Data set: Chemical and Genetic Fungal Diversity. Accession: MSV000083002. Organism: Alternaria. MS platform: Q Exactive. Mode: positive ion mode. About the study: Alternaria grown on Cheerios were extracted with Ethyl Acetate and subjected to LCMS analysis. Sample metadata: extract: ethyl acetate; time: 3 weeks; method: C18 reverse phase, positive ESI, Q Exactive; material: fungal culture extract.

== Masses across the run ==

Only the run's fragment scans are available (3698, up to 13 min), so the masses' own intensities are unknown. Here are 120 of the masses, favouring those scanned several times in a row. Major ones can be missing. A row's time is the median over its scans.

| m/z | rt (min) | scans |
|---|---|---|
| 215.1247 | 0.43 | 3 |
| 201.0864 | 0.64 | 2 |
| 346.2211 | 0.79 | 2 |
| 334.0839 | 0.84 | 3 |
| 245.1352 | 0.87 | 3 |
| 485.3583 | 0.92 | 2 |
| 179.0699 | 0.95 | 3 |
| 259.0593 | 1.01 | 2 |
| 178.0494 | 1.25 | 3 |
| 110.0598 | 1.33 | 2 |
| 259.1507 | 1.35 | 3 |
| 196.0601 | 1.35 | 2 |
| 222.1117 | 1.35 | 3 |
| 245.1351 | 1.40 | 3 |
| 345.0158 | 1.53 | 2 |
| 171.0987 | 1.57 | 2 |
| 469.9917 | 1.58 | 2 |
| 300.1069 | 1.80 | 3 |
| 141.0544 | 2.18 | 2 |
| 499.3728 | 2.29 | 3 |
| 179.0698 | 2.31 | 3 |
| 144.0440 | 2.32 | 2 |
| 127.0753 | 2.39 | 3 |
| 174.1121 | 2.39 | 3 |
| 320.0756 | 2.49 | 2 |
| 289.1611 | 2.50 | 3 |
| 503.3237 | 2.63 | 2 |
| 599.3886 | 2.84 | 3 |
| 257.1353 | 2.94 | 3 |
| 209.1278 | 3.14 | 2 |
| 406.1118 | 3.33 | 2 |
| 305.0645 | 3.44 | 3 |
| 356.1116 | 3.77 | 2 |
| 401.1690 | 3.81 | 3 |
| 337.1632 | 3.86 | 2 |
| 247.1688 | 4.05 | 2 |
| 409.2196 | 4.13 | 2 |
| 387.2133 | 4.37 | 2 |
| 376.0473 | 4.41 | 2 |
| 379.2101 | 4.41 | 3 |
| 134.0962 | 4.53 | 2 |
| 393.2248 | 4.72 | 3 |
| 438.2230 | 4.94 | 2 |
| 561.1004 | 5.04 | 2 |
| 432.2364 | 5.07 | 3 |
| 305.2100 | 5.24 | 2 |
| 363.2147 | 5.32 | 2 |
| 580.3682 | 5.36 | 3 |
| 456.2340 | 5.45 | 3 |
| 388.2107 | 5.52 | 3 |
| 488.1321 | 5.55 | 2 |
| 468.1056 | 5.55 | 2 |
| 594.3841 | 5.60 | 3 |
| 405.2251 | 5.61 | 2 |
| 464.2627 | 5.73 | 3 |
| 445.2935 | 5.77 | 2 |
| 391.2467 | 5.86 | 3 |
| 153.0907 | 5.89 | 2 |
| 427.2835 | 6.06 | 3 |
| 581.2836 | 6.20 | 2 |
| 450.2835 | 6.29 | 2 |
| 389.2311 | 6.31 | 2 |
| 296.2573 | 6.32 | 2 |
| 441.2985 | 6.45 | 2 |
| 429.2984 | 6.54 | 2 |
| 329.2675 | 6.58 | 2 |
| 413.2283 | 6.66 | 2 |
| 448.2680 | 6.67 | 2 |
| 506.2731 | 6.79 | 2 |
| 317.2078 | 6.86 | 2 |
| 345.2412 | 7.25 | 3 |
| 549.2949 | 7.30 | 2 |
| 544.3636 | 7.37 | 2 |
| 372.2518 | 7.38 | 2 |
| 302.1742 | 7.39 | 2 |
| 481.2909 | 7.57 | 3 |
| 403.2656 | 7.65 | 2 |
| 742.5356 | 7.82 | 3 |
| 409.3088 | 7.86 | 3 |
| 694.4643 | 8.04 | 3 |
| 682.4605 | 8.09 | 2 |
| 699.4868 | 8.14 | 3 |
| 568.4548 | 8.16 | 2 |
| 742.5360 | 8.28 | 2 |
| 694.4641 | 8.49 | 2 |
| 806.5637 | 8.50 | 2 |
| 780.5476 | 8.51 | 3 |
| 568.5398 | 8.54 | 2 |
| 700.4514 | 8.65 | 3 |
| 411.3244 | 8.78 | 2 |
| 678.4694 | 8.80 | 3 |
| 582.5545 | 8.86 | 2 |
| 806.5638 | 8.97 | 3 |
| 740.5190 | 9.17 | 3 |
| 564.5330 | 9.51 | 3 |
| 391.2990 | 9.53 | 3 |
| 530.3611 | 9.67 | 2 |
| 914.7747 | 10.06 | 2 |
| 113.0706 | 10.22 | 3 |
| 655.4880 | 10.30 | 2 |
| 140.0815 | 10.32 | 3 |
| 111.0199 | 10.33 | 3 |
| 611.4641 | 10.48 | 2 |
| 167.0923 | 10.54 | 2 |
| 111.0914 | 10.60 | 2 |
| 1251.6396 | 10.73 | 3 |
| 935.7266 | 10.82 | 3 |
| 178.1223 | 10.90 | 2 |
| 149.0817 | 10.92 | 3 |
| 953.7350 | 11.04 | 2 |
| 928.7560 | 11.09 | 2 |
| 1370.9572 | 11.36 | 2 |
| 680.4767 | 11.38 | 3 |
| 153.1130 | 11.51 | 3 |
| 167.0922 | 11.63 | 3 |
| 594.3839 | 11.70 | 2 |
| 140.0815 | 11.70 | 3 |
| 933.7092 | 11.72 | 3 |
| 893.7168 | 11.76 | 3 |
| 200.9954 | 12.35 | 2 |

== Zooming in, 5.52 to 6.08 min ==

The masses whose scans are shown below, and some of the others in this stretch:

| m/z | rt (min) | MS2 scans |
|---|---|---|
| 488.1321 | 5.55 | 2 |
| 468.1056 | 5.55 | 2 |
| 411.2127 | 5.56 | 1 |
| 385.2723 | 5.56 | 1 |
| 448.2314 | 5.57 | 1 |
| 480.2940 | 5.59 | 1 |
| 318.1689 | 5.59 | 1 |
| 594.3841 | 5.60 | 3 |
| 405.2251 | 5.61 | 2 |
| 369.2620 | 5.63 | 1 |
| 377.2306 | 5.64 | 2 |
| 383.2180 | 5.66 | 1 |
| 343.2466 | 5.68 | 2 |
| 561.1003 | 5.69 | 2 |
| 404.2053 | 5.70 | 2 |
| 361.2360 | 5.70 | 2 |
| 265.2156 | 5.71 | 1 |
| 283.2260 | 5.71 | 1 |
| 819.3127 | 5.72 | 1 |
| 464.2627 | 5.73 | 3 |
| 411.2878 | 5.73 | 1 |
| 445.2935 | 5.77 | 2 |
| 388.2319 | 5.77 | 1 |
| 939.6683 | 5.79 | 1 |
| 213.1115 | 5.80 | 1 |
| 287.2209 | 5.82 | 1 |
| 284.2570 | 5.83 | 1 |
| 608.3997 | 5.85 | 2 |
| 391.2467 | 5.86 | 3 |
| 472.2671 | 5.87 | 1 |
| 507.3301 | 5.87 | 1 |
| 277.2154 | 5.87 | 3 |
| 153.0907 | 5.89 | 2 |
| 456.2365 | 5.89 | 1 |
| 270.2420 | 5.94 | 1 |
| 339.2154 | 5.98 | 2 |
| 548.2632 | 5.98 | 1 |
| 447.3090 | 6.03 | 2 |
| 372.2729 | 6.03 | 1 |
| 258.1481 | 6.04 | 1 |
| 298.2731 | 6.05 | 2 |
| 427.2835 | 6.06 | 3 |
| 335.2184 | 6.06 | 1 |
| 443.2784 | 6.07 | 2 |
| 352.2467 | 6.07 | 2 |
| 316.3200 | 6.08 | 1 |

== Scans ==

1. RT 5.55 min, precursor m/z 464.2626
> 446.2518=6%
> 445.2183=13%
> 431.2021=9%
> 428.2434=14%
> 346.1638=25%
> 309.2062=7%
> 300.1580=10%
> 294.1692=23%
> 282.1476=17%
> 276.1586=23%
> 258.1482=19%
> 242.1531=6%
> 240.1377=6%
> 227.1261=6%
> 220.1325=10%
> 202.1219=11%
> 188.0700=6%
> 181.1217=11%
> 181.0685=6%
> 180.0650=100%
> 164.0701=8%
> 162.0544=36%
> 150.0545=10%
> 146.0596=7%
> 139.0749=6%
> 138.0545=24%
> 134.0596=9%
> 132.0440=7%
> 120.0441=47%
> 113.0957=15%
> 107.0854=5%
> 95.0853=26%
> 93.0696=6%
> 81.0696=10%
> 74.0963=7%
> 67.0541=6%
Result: C25H38NO7+; most likely C25H37NO7 as [M+H]+. No structure assigned. Estimated probability 0.84.
Assigned peaks: 446.2518 = C25H36NO6+ loss of H2O; 428.2434 = C25H34NO5+ loss of 2 H2O; 346.1638 = C19H24NO5+; 309.2062 = C18H29O4+; 300.1580 = C18H22NO3+; 294.1692 = C16H24NO4+; 276.1586 = C16H22NO3+; 258.1482 = C16H20NO2+; 242.1531 = C16H20NO+; 240.1377 = C16H18NO+; 220.1325 = C13H18NO2+; 202.1219 = C13H16NO+; 188.0700 = C11H10NO2+; 181.1217 = C11H17O2+; 180.0650 = C9H10NO3+; 164.0701 = C9H10NO2+; 162.0544 = C9H8NO2+; 150.0545 = C8H8NO2+; 146.0596 = C9H8NO+; 139.0749 = C8H11O2+; 138.0545 = C7H8NO2+; 134.0596 = C8H8NO+; 132.0440 = C8H6NO+; 120.0441 = C7H6NO+; 113.0957 = C7H13O+; 107.0854 = C8H11+; 95.0853 = C7H11+; 93.0696 = C7H9+; 81.0696 = C6H9+; 74.0963 = C4H12N+; 67.0541 = C5H7+
Ranked candidates for C25H37NO7 [M+H]+: Cc1nc(C=CC2CC3OC3CCCC(C)C(O)C(C)C(=O)C(C)(C)C(O)CC(=O)O2)co1 (in silico), p=11%; something else, p=89%

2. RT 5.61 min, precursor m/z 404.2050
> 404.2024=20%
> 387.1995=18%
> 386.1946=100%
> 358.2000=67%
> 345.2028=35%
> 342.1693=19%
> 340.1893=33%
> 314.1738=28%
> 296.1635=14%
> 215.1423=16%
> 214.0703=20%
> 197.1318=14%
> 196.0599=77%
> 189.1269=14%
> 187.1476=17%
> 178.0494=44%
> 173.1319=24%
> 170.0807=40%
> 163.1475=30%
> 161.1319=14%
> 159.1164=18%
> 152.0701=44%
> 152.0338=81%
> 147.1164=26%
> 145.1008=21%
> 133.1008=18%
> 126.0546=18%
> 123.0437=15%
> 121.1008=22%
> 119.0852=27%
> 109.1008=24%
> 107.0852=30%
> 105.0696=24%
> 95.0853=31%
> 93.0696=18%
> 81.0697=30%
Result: C22H30NO6+; most likely C22H29NO6 as [M+H]+. No structure assigned. Estimated probability 0.98.
Assigned peaks: 404.2024 = C22H30NO6+ precursor; 386.1946 = C22H28NO5+ loss of H2O; 358.2000 = C21H28NO4+ loss of CH2O2; 342.1693 = C20H24NO4+ loss of C2H6O2; 340.1893 = C21H26NO3+ loss of CH2O2 + H2O; 314.1738 = C19H24NO3+ loss of C3H6O3; 296.1635 = C19H22NO2+; 215.1423 = C15H19O+; 214.0703 = C9H12NO5+; 197.1318 = C15H17+; 196.0599 = C9H10NO4+; 189.1269 = C13H17O+; 187.1476 = C14H19+; 178.0494 = C9H8NO3+; 173.1319 = C13H17+; 170.0807 = C8H12NO3+; 163.1475 = C12H19+; 161.1319 = C12H17+; 159.1164 = C12H15+; 152.0701 = C8H10NO2+; 152.0338 = C7H6NO3+; 147.1164 = C11H15+; 145.1008 = C11H13+; 133.1008 = C10H13+; 126.0546 = C6H8NO2+; 123.0437 = C7H7O2+; 119.0852 = C9H11+; 109.1008 = C8H13+; 107.0852 = C8H11+; 105.0696 = C8H9+; 95.0853 = C7H11+; 93.0696 = C7H9+; 81.0697 = C6H9+

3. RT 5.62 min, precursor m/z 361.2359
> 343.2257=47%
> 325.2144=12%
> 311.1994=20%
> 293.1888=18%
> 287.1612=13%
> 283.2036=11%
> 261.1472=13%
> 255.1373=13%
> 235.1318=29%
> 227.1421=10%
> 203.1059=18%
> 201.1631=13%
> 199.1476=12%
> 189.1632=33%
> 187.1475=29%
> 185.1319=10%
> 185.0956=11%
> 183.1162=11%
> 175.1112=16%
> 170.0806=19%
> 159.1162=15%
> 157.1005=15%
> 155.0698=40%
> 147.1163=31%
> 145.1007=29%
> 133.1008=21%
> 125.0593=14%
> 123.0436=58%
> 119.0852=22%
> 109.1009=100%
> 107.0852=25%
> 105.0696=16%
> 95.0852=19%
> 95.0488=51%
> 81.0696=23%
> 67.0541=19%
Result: Composition C22H33O4+; not identified further. Estimated probability 1.00. Class: Prenol lipids.
Assigned peaks: 343.2257 = C22H31O3+ loss of H2O; 325.2144 = C22H29O2+ loss of 2 H2O; 311.1994 = C21H27O2+; 293.1888 = C21H25O+; 261.1472 = C16H21O3+; 235.1318 = C14H19O3+; 227.1421 = C16H19O+; 203.1059 = C13H15O2+; 201.1631 = C15H21+; 199.1476 = C15H19+; 189.1632 = C14H21+; 187.1475 = C14H19+; 185.1319 = C14H17+; 185.0956 = C13H13O+; 183.1162 = C14H15+; 175.1112 = C12H15O+; 159.1162 = C12H15+; 157.1005 = C12H13+; 155.0698 = C8H11O3+; 147.1163 = C11H15+; 145.1007 = C11H13+; 133.1008 = C10H13+; 125.0593 = C7H9O2+; 123.0436 = C7H7O2+; 119.0852 = C9H11+; 109.1009 = C8H13+; 107.0852 = C8H11+; 105.0696 = C8H9+; 95.0852 = C7H11+; 95.0488 = C6H7O+; 81.0696 = C6H9+; 67.0541 = C5H7+

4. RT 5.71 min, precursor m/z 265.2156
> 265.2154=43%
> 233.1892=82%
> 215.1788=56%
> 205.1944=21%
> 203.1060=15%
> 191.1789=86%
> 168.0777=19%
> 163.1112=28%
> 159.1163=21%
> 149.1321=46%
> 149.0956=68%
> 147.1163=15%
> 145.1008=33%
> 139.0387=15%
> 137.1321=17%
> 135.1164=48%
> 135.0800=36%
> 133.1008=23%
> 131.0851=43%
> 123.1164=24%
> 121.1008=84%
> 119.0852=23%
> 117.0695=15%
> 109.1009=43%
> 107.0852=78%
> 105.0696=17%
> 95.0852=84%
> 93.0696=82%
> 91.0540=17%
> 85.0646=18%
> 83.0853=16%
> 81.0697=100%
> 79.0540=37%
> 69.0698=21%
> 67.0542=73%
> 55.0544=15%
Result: Composition C17H29O2+; not identified further. Estimated probability 1.00.
Assigned peaks: 265.2154 = C17H29O2+ precursor; 233.1892 = C16H25O+ loss of CH4O; 215.1788 = C16H23+; 205.1944 = C15H25+ loss of C2H4O2; 191.1789 = C14H23+ loss of C3H6O2; 163.1112 = C11H15O+; 149.1321 = C11H17+; 149.0956 = C10H13O+; 147.1163 = C11H15+; 145.1008 = C11H13+; 137.1321 = C10H17+; 135.1164 = C10H15+; 135.0800 = C9H11O+; 133.1008 = C10H13+; 131.0851 = C10H11+; 123.1164 = C9H15+; 119.0852 = C9H11+; 117.0695 = C9H9+; 109.1009 = C8H13+; 107.0852 = C8H11+; 105.0696 = C8H9+; 95.0852 = C7H11+; 93.0696 = C7H9+; 91.0540 = C7H7+; 85.0646 = C5H9O+; 83.0853 = C6H11+; 81.0697 = C6H9+; 79.0540 = C6H7+; 69.0698 = C5H9+; 67.0542 = C5H7+; 55.0544 = C4H7+

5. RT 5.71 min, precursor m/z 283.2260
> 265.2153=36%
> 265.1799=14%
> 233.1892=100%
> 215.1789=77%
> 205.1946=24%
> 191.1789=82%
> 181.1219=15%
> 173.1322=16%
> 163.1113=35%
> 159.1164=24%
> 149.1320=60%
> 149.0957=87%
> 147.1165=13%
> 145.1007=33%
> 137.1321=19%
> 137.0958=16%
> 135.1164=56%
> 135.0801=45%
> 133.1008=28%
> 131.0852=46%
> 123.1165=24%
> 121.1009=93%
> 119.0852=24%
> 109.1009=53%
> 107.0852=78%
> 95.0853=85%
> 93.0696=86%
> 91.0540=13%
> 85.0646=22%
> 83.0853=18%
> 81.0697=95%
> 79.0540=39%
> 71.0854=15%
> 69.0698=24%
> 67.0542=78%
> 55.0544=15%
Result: Composition C17H31O3+; not identified further. Estimated probability 0.99.
Assigned peaks: 265.2153 = C17H29O2+ loss of H2O; 233.1892 = C16H25O+; 215.1789 = C16H23+; 205.1946 = C15H25+ loss of C2H6O3; 191.1789 = C14H23+ loss of C3H8O3; 181.1219 = C11H17O2+; 149.1320 = C11H17+; 149.0957 = C10H13O+; 147.1165 = C11H15+; 145.1007 = C11H13+; 137.1321 = C10H17+; 137.0958 = C9H13O+; 135.1164 = C10H15+; 135.0801 = C9H11O+; 133.1008 = C10H13+; 131.0852 = C10H11+; 123.1165 = C9H15+; 119.0852 = C9H11+; 109.1009 = C8H13+; 107.0852 = C8H11+; 95.0853 = C7H11+; 93.0696 = C7H9+; 91.0540 = C7H7+; 85.0646 = C5H9O+; 83.0853 = C6H11+; 81.0697 = C6H9+; 79.0540 = C6H7+; 71.0854 = C5H11+; 69.0698 = C5H9+; 67.0542 = C5H7+; 55.0544 = C4H7+

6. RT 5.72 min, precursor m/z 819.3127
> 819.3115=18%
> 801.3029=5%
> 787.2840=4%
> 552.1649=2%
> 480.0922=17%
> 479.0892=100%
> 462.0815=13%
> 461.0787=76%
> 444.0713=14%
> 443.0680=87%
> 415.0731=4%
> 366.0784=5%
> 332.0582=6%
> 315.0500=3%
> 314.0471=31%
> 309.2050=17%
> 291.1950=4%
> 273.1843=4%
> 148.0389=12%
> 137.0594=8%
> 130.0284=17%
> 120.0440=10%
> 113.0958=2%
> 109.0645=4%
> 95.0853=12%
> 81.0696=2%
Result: Small ions: 137.0594 C8H9O2+, 95.0853 C7H11+.

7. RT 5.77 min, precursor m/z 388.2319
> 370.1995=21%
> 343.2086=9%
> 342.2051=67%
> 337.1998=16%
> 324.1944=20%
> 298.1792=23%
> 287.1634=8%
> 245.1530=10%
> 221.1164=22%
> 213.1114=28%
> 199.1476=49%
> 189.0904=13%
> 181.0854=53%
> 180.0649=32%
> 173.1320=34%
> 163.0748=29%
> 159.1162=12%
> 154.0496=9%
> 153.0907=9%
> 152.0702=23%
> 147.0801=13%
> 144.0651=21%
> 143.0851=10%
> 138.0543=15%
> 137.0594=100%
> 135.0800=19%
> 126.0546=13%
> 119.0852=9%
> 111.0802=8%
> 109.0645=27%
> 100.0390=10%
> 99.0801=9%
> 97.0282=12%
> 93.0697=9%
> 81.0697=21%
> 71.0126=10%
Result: Small ions: 173.1320 C13H17+, 159.1162 C12H15+, 154.0496 C7H8NO3+, 153.0907 C9H13O2+, 152.0702 C8H10NO2+, 144.0651 C6H10NO3+, 143.0851 C11H11+, 138.0543 C7H8NO2+, 135.0800 C9H11O+, 126.0546 C6H8NO2+, 119.0852 C9H11+, 111.0802 C7H11O+, 109.0645 C7H9O+, 100.0390 C4H6NO2+, 99.0801 C6H11O+, 97.0282 C5H5O2+, 93.0697 C7H9+, 81.0697 C6H9+, 71.0126 C3H3O2+.

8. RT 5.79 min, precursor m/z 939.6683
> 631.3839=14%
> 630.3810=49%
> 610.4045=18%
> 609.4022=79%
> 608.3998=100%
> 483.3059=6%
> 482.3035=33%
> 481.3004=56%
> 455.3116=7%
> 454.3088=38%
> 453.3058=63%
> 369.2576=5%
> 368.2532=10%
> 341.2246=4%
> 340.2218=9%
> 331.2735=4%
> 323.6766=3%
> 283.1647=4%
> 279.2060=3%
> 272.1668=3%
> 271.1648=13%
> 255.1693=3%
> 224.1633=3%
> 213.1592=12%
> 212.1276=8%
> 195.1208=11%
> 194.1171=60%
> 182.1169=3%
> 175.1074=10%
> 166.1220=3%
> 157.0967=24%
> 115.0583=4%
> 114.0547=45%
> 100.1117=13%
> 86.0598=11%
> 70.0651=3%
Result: Small ions: 157.0967 C7H13N2O2+, 114.0547 C5H8NO2+, 100.1117 C6H14N+, 86.0598 C4H8NO+.

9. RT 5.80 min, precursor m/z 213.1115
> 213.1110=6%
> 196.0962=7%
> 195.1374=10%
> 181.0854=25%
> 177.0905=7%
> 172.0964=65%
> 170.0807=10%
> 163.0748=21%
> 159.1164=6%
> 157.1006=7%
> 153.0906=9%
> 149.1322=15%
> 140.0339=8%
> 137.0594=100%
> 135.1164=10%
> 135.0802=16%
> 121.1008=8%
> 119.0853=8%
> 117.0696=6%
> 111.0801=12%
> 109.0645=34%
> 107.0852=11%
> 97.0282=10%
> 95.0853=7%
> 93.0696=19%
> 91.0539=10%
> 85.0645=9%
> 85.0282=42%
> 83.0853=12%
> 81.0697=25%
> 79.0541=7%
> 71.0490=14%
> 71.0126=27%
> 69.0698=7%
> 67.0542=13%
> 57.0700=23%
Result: C11H17O4+; most likely C11H16O4 as [M+H]+. No structure assigned. Estimated probability 0.88.
Assigned peaks: 213.1110 = C11H17O4+ precursor; 181.0854 = C10H13O3+ loss of CH4O; 177.0905 = C11H13O2+ loss of 2 H2O; 163.0748 = C10H11O2+; 153.0906 = C9H13O2+ loss of C2H4O2; 137.0594 = C8H9O2+ loss of C3H8O2; 135.1164 = C10H15+ loss of CH2O4; 135.0802 = C9H11O+ loss of C2H6O3; 119.0853 = C9H11+ loss of C2H6O4; 117.0696 = C9H9+; 111.0801 = C7H11O+; 109.0645 = C7H9O+; 107.0852 = C8H11+; 97.0282 = C5H5O2+; 95.0853 = C7H11+; 93.0696 = C7H9+; 91.0539 = C7H7+; 85.0645 = C5H9O+; 85.0282 = C4H5O2+; 83.0853 = C6H11+; 81.0697 = C6H9+; 79.0541 = C6H7+; 71.0490 = C4H7O+; 71.0126 = C3H3O2+; 69.0698 = C5H9+; 67.0542 = C5H7+; 57.0700 = C4H9+
Ranked candidates for C11H16O4 [M+H]+: 7-deoxyloganetin, COC(=O)C1=COC(O)C2C(C)CCC12, p=16%; COC(=O)C1=COCC2C1CC(O)C2C, p=3%; something else, p=81%

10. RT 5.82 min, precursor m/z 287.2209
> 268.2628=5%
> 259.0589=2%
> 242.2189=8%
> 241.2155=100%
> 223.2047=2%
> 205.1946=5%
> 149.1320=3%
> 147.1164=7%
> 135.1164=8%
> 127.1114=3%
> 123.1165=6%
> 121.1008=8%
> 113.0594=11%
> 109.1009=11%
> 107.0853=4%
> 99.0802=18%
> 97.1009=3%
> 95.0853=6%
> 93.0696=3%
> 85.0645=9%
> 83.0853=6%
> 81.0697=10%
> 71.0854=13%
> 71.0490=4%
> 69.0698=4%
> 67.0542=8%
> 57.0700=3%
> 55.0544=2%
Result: C16H31O4+; most likely C16H30O4 as [M+H]+. No structure assigned. Estimated probability 0.77.
Assigned peaks: 241.2155 = C15H29O2+ loss of CH2O2; 205.1946 = C15H25+; 147.1164 = C11H15+; 135.1164 = C10H15+; 123.1165 = C9H15+; 113.0594 = C6H9O2+; 109.1009 = C8H13+; 107.0853 = C8H11+; 99.0802 = C6H11O+; 95.0853 = C7H11+; 85.0645 = C5H9O+; 83.0853 = C6H11+; 81.0697 = C6H9+; 71.0854 = C5H11+; 69.0698 = C5H9+; 67.0542 = C5H7+

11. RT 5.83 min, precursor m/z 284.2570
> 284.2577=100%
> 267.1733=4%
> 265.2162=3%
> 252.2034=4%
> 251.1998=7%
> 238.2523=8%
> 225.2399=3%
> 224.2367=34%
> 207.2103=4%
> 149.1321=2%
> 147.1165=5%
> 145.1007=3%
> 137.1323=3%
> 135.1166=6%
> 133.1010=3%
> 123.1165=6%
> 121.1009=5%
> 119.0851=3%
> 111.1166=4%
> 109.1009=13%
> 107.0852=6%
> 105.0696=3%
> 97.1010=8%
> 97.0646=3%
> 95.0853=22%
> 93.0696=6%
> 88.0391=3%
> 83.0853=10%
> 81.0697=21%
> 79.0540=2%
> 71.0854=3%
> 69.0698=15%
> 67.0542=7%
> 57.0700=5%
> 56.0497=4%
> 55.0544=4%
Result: C17H34NO2+; most likely C17H33NO2 as [M+H]+. No structure assigned. Estimated probability 0.77.
Assigned peaks: 284.2577 = C17H34NO2+ precursor; 238.2523 = C16H32N+ loss of CH2O2; 224.2367 = C15H30N+ loss of C2H4O2; 207.2103 = C15H27+ loss of C2H7NO2; 149.1321 = C11H17+; 147.1165 = C11H15+; 145.1007 = C11H13+; 137.1323 = C10H17+; 135.1166 = C10H15+; 133.1010 = C10H13+; 123.1165 = C9H15+; 119.0851 = C9H11+; 111.1166 = C8H15+; 109.1009 = C8H13+; 107.0852 = C8H11+; 105.0696 = C8H9+; 97.1010 = C7H13+; 97.0646 = C6H9O+; 95.0853 = C7H11+; 93.0696 = C7H9+; 88.0391 = C3H6NO2+; 83.0853 = C6H11+; 81.0697 = C6H9+; 79.0540 = C6H7+; 71.0854 = C5H11+; 69.0698 = C5H9+; 67.0542 = C5H7+; 57.0700 = C4H9+; 56.0497 = C3H6N+; 55.0544 = C4H7+

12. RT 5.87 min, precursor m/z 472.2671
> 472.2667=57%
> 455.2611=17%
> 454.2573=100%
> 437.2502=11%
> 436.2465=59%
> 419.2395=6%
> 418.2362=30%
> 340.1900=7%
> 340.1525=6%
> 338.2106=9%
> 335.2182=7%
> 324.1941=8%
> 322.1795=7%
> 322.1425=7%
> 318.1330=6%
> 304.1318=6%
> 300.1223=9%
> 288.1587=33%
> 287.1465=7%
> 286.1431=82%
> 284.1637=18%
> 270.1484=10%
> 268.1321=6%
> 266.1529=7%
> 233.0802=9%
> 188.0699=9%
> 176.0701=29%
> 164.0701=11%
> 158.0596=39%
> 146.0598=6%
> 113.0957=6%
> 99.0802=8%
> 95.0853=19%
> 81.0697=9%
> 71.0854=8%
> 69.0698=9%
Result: Composition C27H38NO6+; not identified further. Estimated probability 0.91.
Assigned peaks: 472.2667 = C27H38NO6+ precursor; 454.2573 = C27H36NO5+ loss of H2O; 436.2465 = C27H34NO4+ loss of 2 H2O; 418.2362 = C27H32NO3+ loss of 3 H2O; 340.1900 = C21H26NO3+; 340.1525 = C20H22NO4+; 338.2106 = C22H28NO2+; 324.1941 = C21H26NO2+; 322.1795 = C21H24NO2+; 318.1330 = C17H20NO5+; 300.1223 = C17H18NO4+; 288.1587 = C17H22NO3+; 286.1431 = C17H20NO3+; 284.1637 = C18H22NO2+; 270.1484 = C17H20NO2+; 268.1321 = C17H18NO2+; 266.1529 = C18H20NO+; 233.0802 = C13H13O4+; 188.0699 = C11H10NO2+; 176.0701 = C10H10NO2+; 164.0701 = C9H10NO2+; 158.0596 = C10H8NO+; 146.0598 = C9H8NO+; 113.0957 = C7H13O+; 99.0802 = C6H11O+; 95.0853 = C7H11+; 81.0697 = C6H9+; 71.0854 = C5H11+; 69.0698 = C5H9+

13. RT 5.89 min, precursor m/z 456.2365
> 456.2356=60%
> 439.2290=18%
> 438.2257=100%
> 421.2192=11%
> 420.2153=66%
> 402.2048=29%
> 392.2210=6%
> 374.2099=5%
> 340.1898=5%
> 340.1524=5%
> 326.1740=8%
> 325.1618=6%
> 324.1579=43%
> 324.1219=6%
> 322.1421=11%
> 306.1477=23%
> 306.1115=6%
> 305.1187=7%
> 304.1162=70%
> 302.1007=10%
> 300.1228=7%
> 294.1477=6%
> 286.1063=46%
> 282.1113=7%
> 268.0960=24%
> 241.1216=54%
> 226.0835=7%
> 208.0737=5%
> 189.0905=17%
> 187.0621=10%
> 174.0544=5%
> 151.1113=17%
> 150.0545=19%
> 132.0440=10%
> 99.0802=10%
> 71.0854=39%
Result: Composition C26H34NO6+; not identified further. Estimated probability 0.98.
Assigned peaks: 456.2356 = C26H34NO6+ precursor; 438.2257 = C26H32NO5+ loss of H2O; 420.2153 = C26H30NO4+ loss of 2 H2O; 402.2048 = C26H28NO3+ loss of 3 H2O; 392.2210 = C25H30NO3+ loss of CH2O2 + H2O; 374.2099 = C25H28NO2+; 340.1898 = C21H26NO3+; 340.1524 = C20H22NO4+; 326.1740 = C20H24NO3+; 324.1579 = C20H22NO3+; 324.1219 = C19H18NO4+; 322.1421 = C20H20NO3+; 306.1477 = C20H20NO2+; 304.1162 = C16H18NO5+; 302.1007 = C16H16NO5+; 300.1228 = C17H18NO4+; 294.1477 = C19H20NO2+; 286.1063 = C16H16NO4+; 282.1113 = C17H16NO3+; 268.0960 = C16H14NO3+; 241.1216 = C16H17O2+; 189.0905 = C12H13O2+; 187.0621 = C11H9NO2+•; 174.0544 = C10H8NO2+; 151.1113 = C10H15O+; 150.0545 = C8H8NO2+; 132.0440 = C8H6NO+; 99.0802 = C6H11O+; 71.0854 = C5H11+

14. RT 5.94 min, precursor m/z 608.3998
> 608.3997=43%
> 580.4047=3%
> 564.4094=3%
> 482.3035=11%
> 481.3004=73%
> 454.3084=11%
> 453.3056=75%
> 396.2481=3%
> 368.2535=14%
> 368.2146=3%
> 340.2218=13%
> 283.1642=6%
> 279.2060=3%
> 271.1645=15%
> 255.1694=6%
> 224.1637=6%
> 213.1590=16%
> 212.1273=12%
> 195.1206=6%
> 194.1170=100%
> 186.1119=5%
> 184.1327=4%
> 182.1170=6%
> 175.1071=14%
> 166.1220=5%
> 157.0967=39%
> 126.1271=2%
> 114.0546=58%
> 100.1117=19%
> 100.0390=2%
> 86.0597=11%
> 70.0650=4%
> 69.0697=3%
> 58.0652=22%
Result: C31H54N5O7+; most likely C31H53N5O7 as [M+H]+. No structure assigned. Estimated probability 1.00. Class: Peptidomimetics.
Assigned peaks: 608.3997 = C31H54N5O7+ precursor; 481.3004 = C24H41N4O6+; 453.3056 = C23H41N4O5+; 368.2535 = C19H34N3O4+; 340.2218 = C17H30N3O4+; 283.1642 = C14H23N2O4+; 271.1645 = C13H23N2O4+; 255.1694 = C13H23N2O3+; 224.1637 = C13H22NO2+; 213.1590 = C11H21N2O2+; 212.1273 = C11H18NO3+; 194.1170 = C11H16NO2+; 186.1119 = C9H16NO3+; 184.1327 = C10H18NO2+; 182.1170 = C10H16NO2+; 175.1071 = C7H15N2O3+; 166.1220 = C10H16NO+; 157.0967 = C7H13N2O2+; 114.0546 = C5H8NO2+; 100.1117 = C6H14N+; 86.0597 = C4H8NO+; 58.0652 = C3H8N+
Ranked candidates for C31H53N5O7 [M+H]+: CCC(C)C1NC(=O)C2CCCN2C(=O)C(C(C)CC)OC(=O)CCNC(=O)C(C)N(C)C(=O)C(C(C)CC)N(C)C1=O, p=7%; CCC(C)C1N=C(O)C2CCCN2C(=O)C(CC(C)C)OC(=O)CCN=C(O)C(C)N(C)C(=O)C(C(C)CC)N(C)C1=O, p=6%; something else, p=87%

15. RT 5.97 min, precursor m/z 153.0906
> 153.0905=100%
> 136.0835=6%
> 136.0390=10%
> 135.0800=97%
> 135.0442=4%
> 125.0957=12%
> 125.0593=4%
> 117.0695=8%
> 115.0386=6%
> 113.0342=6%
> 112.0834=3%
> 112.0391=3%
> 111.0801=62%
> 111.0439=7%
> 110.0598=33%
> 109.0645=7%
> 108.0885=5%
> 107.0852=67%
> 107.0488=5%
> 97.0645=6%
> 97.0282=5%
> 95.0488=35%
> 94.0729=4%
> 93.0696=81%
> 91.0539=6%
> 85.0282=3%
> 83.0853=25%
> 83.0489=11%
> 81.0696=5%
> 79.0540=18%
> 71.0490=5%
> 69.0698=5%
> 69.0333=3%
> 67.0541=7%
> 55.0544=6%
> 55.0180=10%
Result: Composition C9H13O2+; not identified further. Estimated probability 1.00.
Assigned peaks: 153.0905 = C9H13O2+ precursor; 135.0800 = C9H11O+ loss of H2O; 125.0957 = C8H13O+ loss of CO; 125.0593 = C7H9O2+ loss of C2H4; 117.0695 = C9H9+ loss of 2 H2O; 111.0801 = C7H11O+ loss of C2H2O; 111.0439 = C6H7O2+ loss of C3H6; 109.0645 = C7H9O+ loss of C2H4O; 107.0852 = C8H11+ loss of CH2O2; 107.0488 = C7H7O+ loss of C2H6O; 97.0645 = C6H9O+ loss of C3H4O; 97.0282 = C5H5O2+ loss of C4H8; 95.0488 = C6H7O+ loss of C3H6O; 93.0696 = C7H9+ loss of C2H4O2; 91.0539 = C7H7+ loss of C2H6O2; 83.0853 = C6H11+ loss of C3H2O2; 83.0489 = C5H7O+ loss of C4H6O; 81.0696 = C6H9+ loss of C3H4O2; 79.0540 = C6H7+ loss of C3H6O2; 71.0490 = C4H7O+ loss of C5H6O; 69.0698 = C5H9+ loss of C4H4O2; 67.0541 = C5H7+ loss of C4H6O2; 55.0544 = C4H7+ loss of C5H6O2; 55.0180 = C3H3O+ loss of C6H10O

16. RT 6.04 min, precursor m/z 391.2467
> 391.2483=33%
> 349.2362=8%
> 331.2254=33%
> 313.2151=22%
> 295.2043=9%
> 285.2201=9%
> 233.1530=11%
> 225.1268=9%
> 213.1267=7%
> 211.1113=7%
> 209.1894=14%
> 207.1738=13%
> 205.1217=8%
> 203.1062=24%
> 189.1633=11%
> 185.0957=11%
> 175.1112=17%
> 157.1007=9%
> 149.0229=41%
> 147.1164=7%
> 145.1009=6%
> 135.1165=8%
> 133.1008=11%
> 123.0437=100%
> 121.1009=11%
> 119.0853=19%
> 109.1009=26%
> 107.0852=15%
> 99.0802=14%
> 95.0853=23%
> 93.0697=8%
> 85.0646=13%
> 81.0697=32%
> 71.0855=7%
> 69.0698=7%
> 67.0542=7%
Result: C23H35O5+; most likely C23H34O5 as [M+H]+. No structure assigned. Estimated probability 0.80.
Assigned peaks: 391.2483 = C23H35O5+ precursor; 349.2362 = C21H33O4+ loss of C2H2O; 331.2254 = C21H31O3+ loss of C2H4O2; 313.2151 = C21H29O2+ loss of C2H6O3; 295.2043 = C21H27O+; 285.2201 = C20H29O+; 233.1530 = C15H21O2+; 213.1267 = C15H17O+; 211.1113 = C15H15O+; 209.1894 = C14H25O+; 207.1738 = C14H23O+; 205.1217 = C13H17O2+; 203.1062 = C13H15O2+; 189.1633 = C14H21+; 185.0957 = C13H13O+; 175.1112 = C12H15O+; 157.1007 = C12H13+; 149.0229 = C8H5O3+; 147.1164 = C11H15+; 145.1009 = C11H13+; 135.1165 = C10H15+; 133.1008 = C10H13+; 123.0437 = C7H7O2+; 119.0853 = C9H11+; 109.1009 = C8H13+; 107.0852 = C8H11+; 99.0802 = C6H11O+; 95.0853 = C7H11+; 93.0697 = C7H9+; 85.0646 = C5H9O+; 81.0697 = C6H9+; 71.0855 = C5H11+; 69.0698 = C5H9+; 67.0542 = C5H7+

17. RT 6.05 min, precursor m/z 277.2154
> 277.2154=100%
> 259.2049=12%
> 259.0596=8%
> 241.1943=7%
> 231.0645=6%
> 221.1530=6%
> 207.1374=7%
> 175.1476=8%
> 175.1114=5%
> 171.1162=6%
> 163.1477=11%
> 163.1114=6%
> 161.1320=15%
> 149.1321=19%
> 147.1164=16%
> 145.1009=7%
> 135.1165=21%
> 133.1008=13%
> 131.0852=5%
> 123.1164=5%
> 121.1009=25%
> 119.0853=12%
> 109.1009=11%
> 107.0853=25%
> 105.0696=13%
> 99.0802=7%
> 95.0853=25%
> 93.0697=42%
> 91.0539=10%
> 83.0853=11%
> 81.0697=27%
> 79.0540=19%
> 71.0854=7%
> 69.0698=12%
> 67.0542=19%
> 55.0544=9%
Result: Composition C18H29O2+; not identified further. Estimated probability 1.00.
Assigned peaks: 277.2154 = C18H29O2+ precursor; 259.2049 = C18H27O+ loss of H2O; 241.1943 = C18H25+ loss of 2 H2O; 221.1530 = C14H21O2+ loss of C4H8; 207.1374 = C13H19O2+ loss of C5H10; 175.1476 = C13H19+; 175.1114 = C12H15O+; 163.1477 = C12H19+; 163.1114 = C11H15O+; 161.1320 = C12H17+; 149.1321 = C11H17+; 147.1164 = C11H15+; 145.1009 = C11H13+; 135.1165 = C10H15+; 133.1008 = C10H13+; 131.0852 = C10H11+; 123.1164 = C9H15+; 119.0853 = C9H11+; 109.1009 = C8H13+; 107.0853 = C8H11+; 105.0696 = C8H9+; 99.0802 = C6H11O+; 95.0853 = C7H11+; 93.0697 = C7H9+; 91.0539 = C7H7+; 83.0853 = C6H11+; 81.0697 = C6H9+; 79.0540 = C6H7+; 71.0854 = C5H11+; 69.0698 = C5H9+; 67.0542 = C5H7+; 55.0544 = C4H7+

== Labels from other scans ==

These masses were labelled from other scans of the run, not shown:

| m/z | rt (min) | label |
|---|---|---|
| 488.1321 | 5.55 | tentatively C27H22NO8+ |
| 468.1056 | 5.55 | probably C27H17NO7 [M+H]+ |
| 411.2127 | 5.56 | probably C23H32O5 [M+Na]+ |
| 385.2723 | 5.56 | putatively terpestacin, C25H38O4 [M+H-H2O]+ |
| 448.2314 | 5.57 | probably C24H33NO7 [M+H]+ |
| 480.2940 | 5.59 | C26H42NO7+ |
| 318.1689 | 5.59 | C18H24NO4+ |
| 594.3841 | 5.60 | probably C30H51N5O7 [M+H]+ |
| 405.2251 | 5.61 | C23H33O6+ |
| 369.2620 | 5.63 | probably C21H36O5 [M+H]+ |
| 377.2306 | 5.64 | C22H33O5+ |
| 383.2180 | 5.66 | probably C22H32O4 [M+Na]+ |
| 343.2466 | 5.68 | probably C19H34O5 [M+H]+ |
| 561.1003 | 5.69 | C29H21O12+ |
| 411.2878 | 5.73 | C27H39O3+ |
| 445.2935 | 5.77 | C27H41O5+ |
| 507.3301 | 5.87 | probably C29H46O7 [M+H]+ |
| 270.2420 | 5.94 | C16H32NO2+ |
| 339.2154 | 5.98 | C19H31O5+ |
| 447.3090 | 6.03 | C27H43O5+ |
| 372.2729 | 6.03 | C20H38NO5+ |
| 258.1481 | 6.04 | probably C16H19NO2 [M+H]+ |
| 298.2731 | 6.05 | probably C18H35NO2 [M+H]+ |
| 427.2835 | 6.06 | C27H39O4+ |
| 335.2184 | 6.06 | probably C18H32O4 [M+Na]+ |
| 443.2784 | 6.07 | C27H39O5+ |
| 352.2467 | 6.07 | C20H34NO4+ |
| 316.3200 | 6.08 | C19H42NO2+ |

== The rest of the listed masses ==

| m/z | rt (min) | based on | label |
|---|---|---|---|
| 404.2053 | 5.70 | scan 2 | probably C22H29NO6 [M+H]+ |
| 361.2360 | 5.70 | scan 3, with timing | probably [M+H]+ of the molecule that gives 383.2180 (C22H32O4) |
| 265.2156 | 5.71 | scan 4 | C17H29O2+ |
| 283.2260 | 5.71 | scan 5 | C17H31O3+ |
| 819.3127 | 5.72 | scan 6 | unlabelled |
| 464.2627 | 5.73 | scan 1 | probably C25H37NO7 [M+H]+ |
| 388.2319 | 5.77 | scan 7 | unlabelled |
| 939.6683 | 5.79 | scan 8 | unlabelled |
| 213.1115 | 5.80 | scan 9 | probably C11H16O4 [M+H]+ |
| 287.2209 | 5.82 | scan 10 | probably C16H30O4 [M+H]+ |
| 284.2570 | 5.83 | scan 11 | probably C17H33NO2 [M+H]+ |
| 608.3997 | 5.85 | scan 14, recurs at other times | probably C31H53N5O7 [M+H]+ (perhaps background, or a peak's tail) |
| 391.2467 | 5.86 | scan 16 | probably C23H34O5 [M+H]+ |
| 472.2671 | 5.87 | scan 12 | C27H38NO6+ |
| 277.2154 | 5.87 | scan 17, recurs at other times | C18H29O2+ (perhaps background, or a peak's tail) |
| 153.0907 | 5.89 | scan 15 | C9H13O2+ |
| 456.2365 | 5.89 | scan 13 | C26H34NO6+ |
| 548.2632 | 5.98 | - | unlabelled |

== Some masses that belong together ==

- At 5.66 min, 2 masses probably come from one molecule, C22H32O4: 383.2180 [M+Na]+ and 361.2360 [M+H]+.